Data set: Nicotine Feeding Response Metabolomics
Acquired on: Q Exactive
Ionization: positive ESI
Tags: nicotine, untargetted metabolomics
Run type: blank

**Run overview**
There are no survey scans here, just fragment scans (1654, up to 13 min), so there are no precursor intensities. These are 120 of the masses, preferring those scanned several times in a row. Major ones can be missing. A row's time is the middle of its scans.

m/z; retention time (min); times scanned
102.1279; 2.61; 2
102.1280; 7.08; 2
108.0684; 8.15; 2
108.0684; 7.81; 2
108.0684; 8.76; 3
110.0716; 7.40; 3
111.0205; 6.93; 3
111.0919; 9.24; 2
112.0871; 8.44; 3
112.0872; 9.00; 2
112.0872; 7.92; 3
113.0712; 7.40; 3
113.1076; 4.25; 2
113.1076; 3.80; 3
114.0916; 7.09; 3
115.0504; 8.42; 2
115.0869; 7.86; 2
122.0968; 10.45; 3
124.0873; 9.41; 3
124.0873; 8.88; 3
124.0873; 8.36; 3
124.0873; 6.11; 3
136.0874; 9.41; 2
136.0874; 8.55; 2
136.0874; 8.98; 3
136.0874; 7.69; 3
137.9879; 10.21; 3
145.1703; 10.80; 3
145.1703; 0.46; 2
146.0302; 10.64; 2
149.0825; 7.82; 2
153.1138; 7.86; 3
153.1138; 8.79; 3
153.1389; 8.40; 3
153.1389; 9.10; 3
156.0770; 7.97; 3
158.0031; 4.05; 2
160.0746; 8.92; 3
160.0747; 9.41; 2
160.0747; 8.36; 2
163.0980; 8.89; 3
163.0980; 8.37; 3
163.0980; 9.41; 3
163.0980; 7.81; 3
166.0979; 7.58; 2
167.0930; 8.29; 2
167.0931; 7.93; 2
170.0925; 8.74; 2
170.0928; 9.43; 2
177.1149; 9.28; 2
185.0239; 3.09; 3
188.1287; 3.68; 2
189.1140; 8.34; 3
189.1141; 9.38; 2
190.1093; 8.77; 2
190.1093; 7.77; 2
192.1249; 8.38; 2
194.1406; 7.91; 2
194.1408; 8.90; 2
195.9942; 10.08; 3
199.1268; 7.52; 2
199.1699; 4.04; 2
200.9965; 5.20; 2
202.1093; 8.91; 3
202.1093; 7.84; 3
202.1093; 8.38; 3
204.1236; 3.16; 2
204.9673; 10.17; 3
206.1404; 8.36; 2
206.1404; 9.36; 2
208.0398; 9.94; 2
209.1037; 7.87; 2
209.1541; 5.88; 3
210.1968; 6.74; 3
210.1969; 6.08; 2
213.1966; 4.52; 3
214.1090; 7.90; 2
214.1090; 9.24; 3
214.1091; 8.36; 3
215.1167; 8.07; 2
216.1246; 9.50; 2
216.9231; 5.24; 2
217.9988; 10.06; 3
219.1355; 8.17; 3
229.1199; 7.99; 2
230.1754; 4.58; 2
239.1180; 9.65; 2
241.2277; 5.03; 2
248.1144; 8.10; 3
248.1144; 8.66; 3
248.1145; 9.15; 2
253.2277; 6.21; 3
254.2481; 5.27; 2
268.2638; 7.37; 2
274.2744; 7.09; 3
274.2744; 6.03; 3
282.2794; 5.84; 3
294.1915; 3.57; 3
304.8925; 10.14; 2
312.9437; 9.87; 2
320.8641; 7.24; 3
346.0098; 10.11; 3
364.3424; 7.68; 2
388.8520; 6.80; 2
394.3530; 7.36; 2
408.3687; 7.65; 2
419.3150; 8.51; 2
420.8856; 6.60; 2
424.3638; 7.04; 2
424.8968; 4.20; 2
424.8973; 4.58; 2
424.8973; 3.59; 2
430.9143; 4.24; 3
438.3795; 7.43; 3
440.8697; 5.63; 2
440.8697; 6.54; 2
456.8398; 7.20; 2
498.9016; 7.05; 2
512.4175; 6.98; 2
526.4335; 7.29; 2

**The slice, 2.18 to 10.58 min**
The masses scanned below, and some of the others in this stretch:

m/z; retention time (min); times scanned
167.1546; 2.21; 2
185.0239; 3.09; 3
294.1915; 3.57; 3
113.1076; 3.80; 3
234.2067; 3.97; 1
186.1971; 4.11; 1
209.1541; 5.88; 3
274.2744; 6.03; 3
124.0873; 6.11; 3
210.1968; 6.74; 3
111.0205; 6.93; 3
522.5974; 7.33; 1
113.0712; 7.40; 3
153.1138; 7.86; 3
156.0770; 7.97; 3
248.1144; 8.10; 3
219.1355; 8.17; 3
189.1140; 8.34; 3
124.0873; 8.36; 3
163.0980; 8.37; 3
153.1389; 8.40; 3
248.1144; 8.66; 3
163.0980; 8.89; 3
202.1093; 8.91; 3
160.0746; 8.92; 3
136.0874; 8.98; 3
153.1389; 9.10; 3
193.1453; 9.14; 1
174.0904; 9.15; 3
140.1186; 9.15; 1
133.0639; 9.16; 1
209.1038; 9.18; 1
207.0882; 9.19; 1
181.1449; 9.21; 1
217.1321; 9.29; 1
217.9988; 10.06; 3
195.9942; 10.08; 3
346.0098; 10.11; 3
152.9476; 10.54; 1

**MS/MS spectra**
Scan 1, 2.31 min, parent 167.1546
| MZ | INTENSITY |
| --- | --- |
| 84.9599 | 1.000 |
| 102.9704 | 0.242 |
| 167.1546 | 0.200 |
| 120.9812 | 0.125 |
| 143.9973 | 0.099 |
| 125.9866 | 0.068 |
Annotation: Ion formula probably C10H19N2+. This spectrum alone may not be enough to confirm it. Some main peaks are unassigned, so the spectrum may be mixed.

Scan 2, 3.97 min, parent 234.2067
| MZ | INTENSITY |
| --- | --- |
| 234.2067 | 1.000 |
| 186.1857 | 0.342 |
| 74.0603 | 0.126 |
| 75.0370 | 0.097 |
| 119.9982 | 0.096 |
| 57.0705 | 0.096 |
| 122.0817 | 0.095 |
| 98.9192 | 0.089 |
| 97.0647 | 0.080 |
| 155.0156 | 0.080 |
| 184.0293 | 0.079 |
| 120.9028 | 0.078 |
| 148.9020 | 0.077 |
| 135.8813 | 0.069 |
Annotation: C12H28NO3+; most likely C12H27NO3 as [M+H]+. No structure assigned. (p = 0.82).
Annotated peaks: 57.0705 C4H9+ | 74.0603 C3H8NO+ | 97.0647 C6H9O+ | 122.0817 C4H12NO3+ | 186.1857 C11H24NO+ | 234.2067 C12H28NO3+ (precursor)

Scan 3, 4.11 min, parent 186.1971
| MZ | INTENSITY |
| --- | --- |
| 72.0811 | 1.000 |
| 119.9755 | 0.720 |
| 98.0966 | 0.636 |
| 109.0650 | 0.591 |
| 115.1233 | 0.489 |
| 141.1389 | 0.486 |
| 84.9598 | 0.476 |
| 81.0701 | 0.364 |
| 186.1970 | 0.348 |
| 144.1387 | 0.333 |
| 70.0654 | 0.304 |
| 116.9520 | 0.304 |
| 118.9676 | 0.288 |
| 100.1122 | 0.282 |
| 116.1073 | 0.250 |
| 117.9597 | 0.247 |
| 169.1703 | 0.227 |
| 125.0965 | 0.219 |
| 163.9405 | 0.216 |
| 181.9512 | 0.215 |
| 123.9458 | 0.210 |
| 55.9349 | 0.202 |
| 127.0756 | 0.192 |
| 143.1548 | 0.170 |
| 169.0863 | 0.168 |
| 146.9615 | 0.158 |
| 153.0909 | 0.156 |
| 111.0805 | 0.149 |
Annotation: C10H24N3+; most likely C10H23N3 as [M+H]+. No structure assigned.

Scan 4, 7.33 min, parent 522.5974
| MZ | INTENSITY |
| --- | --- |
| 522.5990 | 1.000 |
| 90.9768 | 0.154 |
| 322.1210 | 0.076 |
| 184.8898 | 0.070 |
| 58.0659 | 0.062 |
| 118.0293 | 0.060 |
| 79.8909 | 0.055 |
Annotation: Ion formula probably C36H76N+.

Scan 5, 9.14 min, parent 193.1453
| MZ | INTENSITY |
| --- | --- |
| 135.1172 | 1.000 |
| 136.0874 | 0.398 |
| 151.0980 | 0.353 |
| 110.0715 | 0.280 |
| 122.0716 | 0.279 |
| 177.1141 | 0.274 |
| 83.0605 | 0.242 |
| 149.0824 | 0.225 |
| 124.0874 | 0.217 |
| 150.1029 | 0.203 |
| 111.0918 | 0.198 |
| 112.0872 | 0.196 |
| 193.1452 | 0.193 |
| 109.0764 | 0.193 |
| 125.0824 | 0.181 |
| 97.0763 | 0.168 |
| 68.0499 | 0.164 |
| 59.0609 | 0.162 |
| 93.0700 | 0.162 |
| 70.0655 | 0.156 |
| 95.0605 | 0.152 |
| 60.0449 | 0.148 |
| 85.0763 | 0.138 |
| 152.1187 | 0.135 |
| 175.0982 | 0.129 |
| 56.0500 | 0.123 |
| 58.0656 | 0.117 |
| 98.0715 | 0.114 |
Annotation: Ion formula probably C10H17N4+. This spectrum alone may not be enough to confirm it. (p = 0.67).
Annotated peaks: 56.0500 C3H6N+ | 58.0656 C3H8N+ | 59.0609 C2H7N2+ | 68.0499 C4H6N+ | 70.0655 C4H8N+ | 83.0605 C4H7N2+ | 85.0763 C4H9N2+ | 93.0700 C7H9+ | 95.0605 C5H7N2+ | 97.0763 C5H9N2+ | 98.0715 C4H8N3+ | 109.0764 C6H9N2+ | 110.0715 C5H8N3+ | 111.0918 C6H11N2+ | 112.0872 C5H10N3+ | 122.0716 C6H8N3+ | 124.0874 C6H10N3+ | 125.0824 C5H9N4+ | 136.0874 C7H10N3+ | 149.0824 C7H9N4+ | 150.1029 C8H12N3+ | 151.0980 C7H11N4+ | 152.1187 C8H14N3+ | 193.1452 C10H17N4+ (precursor)

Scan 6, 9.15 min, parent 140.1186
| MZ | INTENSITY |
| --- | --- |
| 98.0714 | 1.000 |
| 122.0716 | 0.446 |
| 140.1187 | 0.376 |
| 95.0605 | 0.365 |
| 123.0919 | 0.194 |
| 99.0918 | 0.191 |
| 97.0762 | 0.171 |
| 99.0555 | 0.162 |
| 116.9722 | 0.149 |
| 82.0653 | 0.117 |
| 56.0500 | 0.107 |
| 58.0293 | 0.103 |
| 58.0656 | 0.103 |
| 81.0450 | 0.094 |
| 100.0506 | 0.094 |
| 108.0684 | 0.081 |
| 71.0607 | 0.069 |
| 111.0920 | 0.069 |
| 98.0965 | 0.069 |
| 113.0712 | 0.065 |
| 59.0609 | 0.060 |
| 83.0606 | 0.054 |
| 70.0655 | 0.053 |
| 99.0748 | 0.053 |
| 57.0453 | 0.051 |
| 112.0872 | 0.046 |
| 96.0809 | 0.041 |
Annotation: C7H14N3+; most likely C7H13N3 as [M+H]+. No structure assigned. (p = 0.87).
Annotated peaks: 56.0500 C3H6N+ | 57.0453 C2H5N2+ | 58.0656 C3H8N+ | 59.0609 C2H7N2+ | 70.0655 C4H8N+ | 71.0607 C3H7N2+ | 81.0450 C4H5N2+ | 82.0653 C5H8N+ | 83.0606 C4H7N2+ | 95.0605 C5H7N2+ | 96.0809 C6H10N+ | 97.0762 C5H9N2+ | 98.0714 C4H8N3+ | 98.0965 C6H12N+ | 99.0918 C5H11N2+ | 111.0920 C6H11N2+ | 112.0872 C5H10N3+ | 123.0919 C7H11N2+ | 140.1187 C7H14N3+ (precursor)

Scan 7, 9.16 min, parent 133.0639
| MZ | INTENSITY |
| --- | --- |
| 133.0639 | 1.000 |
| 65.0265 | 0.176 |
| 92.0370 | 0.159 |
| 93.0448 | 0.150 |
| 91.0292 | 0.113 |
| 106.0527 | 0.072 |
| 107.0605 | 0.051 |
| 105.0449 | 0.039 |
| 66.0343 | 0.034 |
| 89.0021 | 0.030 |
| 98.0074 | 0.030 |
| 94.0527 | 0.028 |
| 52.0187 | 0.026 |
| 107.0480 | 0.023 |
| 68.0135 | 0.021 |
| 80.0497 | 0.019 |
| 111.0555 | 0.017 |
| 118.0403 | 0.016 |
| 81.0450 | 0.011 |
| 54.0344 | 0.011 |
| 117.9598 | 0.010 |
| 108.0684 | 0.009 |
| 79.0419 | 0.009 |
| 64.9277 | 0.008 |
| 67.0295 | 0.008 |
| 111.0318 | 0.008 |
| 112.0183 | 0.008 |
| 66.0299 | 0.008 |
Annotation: Precursor loses HCN to 106.0527. Low-mass fragments fit 118.0403 C6H4N3+, 105.0449 C6H5N2+, 93.0448 C5H5N2+, 91.0292 C5H3N2+, 66.0343 C4H4N+.

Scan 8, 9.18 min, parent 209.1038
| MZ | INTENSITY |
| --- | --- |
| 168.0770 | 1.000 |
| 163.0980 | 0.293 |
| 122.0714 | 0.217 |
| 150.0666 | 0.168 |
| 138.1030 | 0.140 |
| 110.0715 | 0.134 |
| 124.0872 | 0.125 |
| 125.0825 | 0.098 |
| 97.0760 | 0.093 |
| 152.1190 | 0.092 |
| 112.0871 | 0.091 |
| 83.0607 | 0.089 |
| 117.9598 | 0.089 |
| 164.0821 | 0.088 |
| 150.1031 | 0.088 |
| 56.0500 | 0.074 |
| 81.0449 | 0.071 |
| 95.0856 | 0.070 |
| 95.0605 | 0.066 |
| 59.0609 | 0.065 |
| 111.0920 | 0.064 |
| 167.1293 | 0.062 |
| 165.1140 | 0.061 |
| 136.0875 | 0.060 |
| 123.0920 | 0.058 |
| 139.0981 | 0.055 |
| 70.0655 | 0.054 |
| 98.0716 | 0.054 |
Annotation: Ion formula probably C9H13N4O2+. This scan alone may not settle the call. (p = 0.86).
Annotated peaks: 56.0500 C3H6N+ | 59.0609 C2H7N2+ | 70.0655 C4H8N+ | 81.0449 C4H5N2+ | 83.0607 C4H7N2+ | 95.0605 C5H7N2+ | 95.0856 C7H11+ | 97.0760 C5H9N2+ | 98.0716 C4H8N3+ | 110.0715 C5H8N3+ | 111.0920 C6H11N2+ | 112.0871 C5H10N3+ | 122.0714 C6H8N3+ | 123.0920 C7H11N2+ | 124.0872 C6H10N3+ | 125.0825 C5H9N4+ | 136.0875 C7H10N3+ | 138.1030 C7H12N3+ | 139.0981 C6H11N4+ | 150.0666 C7H8N3O+ | 150.1031 C8H12N3+ | 163.0980 C8H11N4+ | 164.0821 C8H10N3O+ | 165.1140 C8H13N4+ | 168.0770 C7H10N3O2+

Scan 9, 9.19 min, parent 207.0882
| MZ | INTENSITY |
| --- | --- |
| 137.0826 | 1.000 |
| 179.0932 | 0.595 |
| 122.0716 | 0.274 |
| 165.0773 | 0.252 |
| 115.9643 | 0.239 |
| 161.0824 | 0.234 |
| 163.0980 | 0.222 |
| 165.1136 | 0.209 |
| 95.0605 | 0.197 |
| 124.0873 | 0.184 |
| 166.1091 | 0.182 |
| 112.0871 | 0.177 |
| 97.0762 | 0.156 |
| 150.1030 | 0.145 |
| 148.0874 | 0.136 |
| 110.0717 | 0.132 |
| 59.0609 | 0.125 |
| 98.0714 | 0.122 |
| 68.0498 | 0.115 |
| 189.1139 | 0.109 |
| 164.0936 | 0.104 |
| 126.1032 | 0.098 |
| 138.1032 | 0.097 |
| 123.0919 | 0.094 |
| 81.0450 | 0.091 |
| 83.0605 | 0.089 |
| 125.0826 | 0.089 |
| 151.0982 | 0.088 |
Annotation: C9H11N4O2+; most likely C9H10N4O2 as [M+H]+. No structure assigned. This scan alone may not settle the call. (p = 0.76).
Annotated peaks: 59.0609 C2H7N2+ | 68.0498 C4H6N+ | 81.0450 C4H5N2+ | 83.0605 C4H7N2+ | 95.0605 C5H7N2+ | 97.0762 C5H9N2+ | 98.0714 C4H8N3+ | 110.0717 C5H8N3+ | 122.0716 C6H8N3+ | 123.0919 C7H11N2+ | 124.0873 C6H10N3+ | 125.0826 C5H9N4+ | 137.0826 C6H9N4+ | 148.0874 C8H10N3+ | 151.0982 C7H11N4+ | 161.0824 C8H9N4+ | 163.0980 C8H11N4+ | 165.0773 C7H9N4O+ | 179.0932 C8H11N4O+

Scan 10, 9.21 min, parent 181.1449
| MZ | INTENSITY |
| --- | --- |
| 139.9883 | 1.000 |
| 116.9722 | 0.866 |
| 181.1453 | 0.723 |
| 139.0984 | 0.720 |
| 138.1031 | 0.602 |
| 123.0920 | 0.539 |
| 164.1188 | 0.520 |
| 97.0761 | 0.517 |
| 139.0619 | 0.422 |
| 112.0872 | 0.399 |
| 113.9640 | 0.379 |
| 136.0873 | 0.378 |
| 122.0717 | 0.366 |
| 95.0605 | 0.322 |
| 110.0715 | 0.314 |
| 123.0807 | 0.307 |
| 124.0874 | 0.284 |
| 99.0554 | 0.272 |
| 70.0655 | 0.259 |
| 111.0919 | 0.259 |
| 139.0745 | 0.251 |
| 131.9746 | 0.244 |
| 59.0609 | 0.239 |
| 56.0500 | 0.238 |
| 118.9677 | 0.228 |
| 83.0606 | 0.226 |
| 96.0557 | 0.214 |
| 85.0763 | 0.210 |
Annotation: Ion formula C9H17N4+; adduct and structure open. This scan alone may not settle the call. (p = 0.96).
Annotated peaks: 56.0500 C3H6N+ | 59.0609 C2H7N2+ | 70.0655 C4H8N+ | 83.0606 C4H7N2+ | 85.0763 C4H9N2+ | 95.0605 C5H7N2+ | 96.0557 C4H6N3+ | 97.0761 C5H9N2+ | 110.0715 C5H8N3+ | 111.0919 C6H11N2+ | 112.0872 C5H10N3+ | 122.0717 C6H8N3+ | 123.0920 C7H11N2+ | 124.0874 C6H10N3+ | 136.0873 C7H10N3+ | 138.1031 C7H12N3+ | 139.0984 C6H11N4+ | 164.1188 C9H14N3+ | 181.1453 C9H17N4+ (precursor)

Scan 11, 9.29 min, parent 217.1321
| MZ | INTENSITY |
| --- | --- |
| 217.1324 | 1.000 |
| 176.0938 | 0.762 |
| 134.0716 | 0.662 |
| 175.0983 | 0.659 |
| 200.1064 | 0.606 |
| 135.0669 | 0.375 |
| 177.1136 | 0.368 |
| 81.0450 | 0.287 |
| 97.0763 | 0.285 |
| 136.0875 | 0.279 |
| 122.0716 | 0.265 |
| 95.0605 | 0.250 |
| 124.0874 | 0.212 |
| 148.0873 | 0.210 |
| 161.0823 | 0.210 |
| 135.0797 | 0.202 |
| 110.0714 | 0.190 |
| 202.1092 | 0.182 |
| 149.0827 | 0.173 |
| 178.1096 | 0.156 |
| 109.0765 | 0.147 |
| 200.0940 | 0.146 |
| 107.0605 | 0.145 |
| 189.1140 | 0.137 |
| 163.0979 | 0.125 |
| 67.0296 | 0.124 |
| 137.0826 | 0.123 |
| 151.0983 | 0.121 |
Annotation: Precursor loses NH3 to 200.1064. Low-mass fragments fit 161.0823 C8H9N4+, 151.0983 C7H11N4+, 149.0827 C7H9N4+, 148.0873 C8H10N3+, 109.0765 C6H9N2+, 107.0605 C6H7N2+, 97.0763 C5H9N2+, 95.0605 C5H7N2+, 81.0450 C4H5N2+, 67.0296 C3H3N2+.

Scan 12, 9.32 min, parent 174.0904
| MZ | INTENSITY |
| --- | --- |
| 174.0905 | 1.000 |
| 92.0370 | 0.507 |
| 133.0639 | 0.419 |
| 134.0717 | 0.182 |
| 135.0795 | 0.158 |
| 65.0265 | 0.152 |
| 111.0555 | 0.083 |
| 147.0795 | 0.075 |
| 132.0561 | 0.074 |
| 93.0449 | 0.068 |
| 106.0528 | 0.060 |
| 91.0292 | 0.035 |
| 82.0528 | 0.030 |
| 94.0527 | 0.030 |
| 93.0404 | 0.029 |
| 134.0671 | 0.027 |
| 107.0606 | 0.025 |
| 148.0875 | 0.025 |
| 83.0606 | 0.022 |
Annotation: Precursor loses HCN to 147.0795. Low-mass fragments fit 134.0717 C7H8N3+, 132.0561 C7H6N3+.

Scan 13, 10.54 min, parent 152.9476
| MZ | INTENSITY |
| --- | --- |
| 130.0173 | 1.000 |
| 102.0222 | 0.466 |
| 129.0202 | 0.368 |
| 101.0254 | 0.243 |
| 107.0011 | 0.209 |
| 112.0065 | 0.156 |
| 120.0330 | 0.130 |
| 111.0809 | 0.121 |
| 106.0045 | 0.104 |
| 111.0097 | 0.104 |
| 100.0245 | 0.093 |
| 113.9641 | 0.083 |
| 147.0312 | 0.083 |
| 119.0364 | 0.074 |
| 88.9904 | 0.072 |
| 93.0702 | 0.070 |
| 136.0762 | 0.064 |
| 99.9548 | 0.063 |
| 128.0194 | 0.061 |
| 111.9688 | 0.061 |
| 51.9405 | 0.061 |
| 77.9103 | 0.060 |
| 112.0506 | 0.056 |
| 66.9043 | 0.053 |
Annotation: Not annotated.

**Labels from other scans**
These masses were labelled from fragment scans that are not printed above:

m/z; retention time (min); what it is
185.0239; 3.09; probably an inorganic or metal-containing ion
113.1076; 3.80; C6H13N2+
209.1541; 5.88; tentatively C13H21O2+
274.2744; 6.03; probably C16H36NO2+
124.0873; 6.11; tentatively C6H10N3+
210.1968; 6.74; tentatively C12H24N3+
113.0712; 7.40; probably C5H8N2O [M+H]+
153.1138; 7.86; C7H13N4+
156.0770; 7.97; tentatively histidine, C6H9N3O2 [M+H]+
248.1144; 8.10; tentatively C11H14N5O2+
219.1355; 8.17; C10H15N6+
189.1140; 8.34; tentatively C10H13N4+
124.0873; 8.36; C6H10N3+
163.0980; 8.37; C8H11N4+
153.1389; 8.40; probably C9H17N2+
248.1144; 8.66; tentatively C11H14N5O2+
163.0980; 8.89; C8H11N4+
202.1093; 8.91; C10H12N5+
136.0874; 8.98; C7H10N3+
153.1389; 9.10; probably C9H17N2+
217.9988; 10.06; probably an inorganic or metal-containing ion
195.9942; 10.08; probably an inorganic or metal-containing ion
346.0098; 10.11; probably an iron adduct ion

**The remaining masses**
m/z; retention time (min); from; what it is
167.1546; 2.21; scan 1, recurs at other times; tentatively C10H19N2+ (the spectrum may be mixed) (perhaps background, or a peak's tail)
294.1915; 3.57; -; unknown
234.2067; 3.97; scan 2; probably C12H27NO3 [M+H]+
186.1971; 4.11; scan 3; probably C10H23N3 [M+H]+
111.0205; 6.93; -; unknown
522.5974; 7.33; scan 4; tentatively C36H76N+
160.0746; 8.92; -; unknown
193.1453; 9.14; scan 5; tentatively C10H17N4+
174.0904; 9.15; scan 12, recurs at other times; unknown (perhaps background, or a peak's tail)
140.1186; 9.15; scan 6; probably C7H13N3 [M+H]+
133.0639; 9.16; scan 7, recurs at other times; unknown (perhaps background, or a peak's tail)
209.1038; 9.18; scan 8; tentatively C9H13N4O2+
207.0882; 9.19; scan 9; probably C9H10N4O2 [M+H]+
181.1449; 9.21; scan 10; probably C9H17N4+
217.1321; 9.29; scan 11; unknown
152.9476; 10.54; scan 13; unknown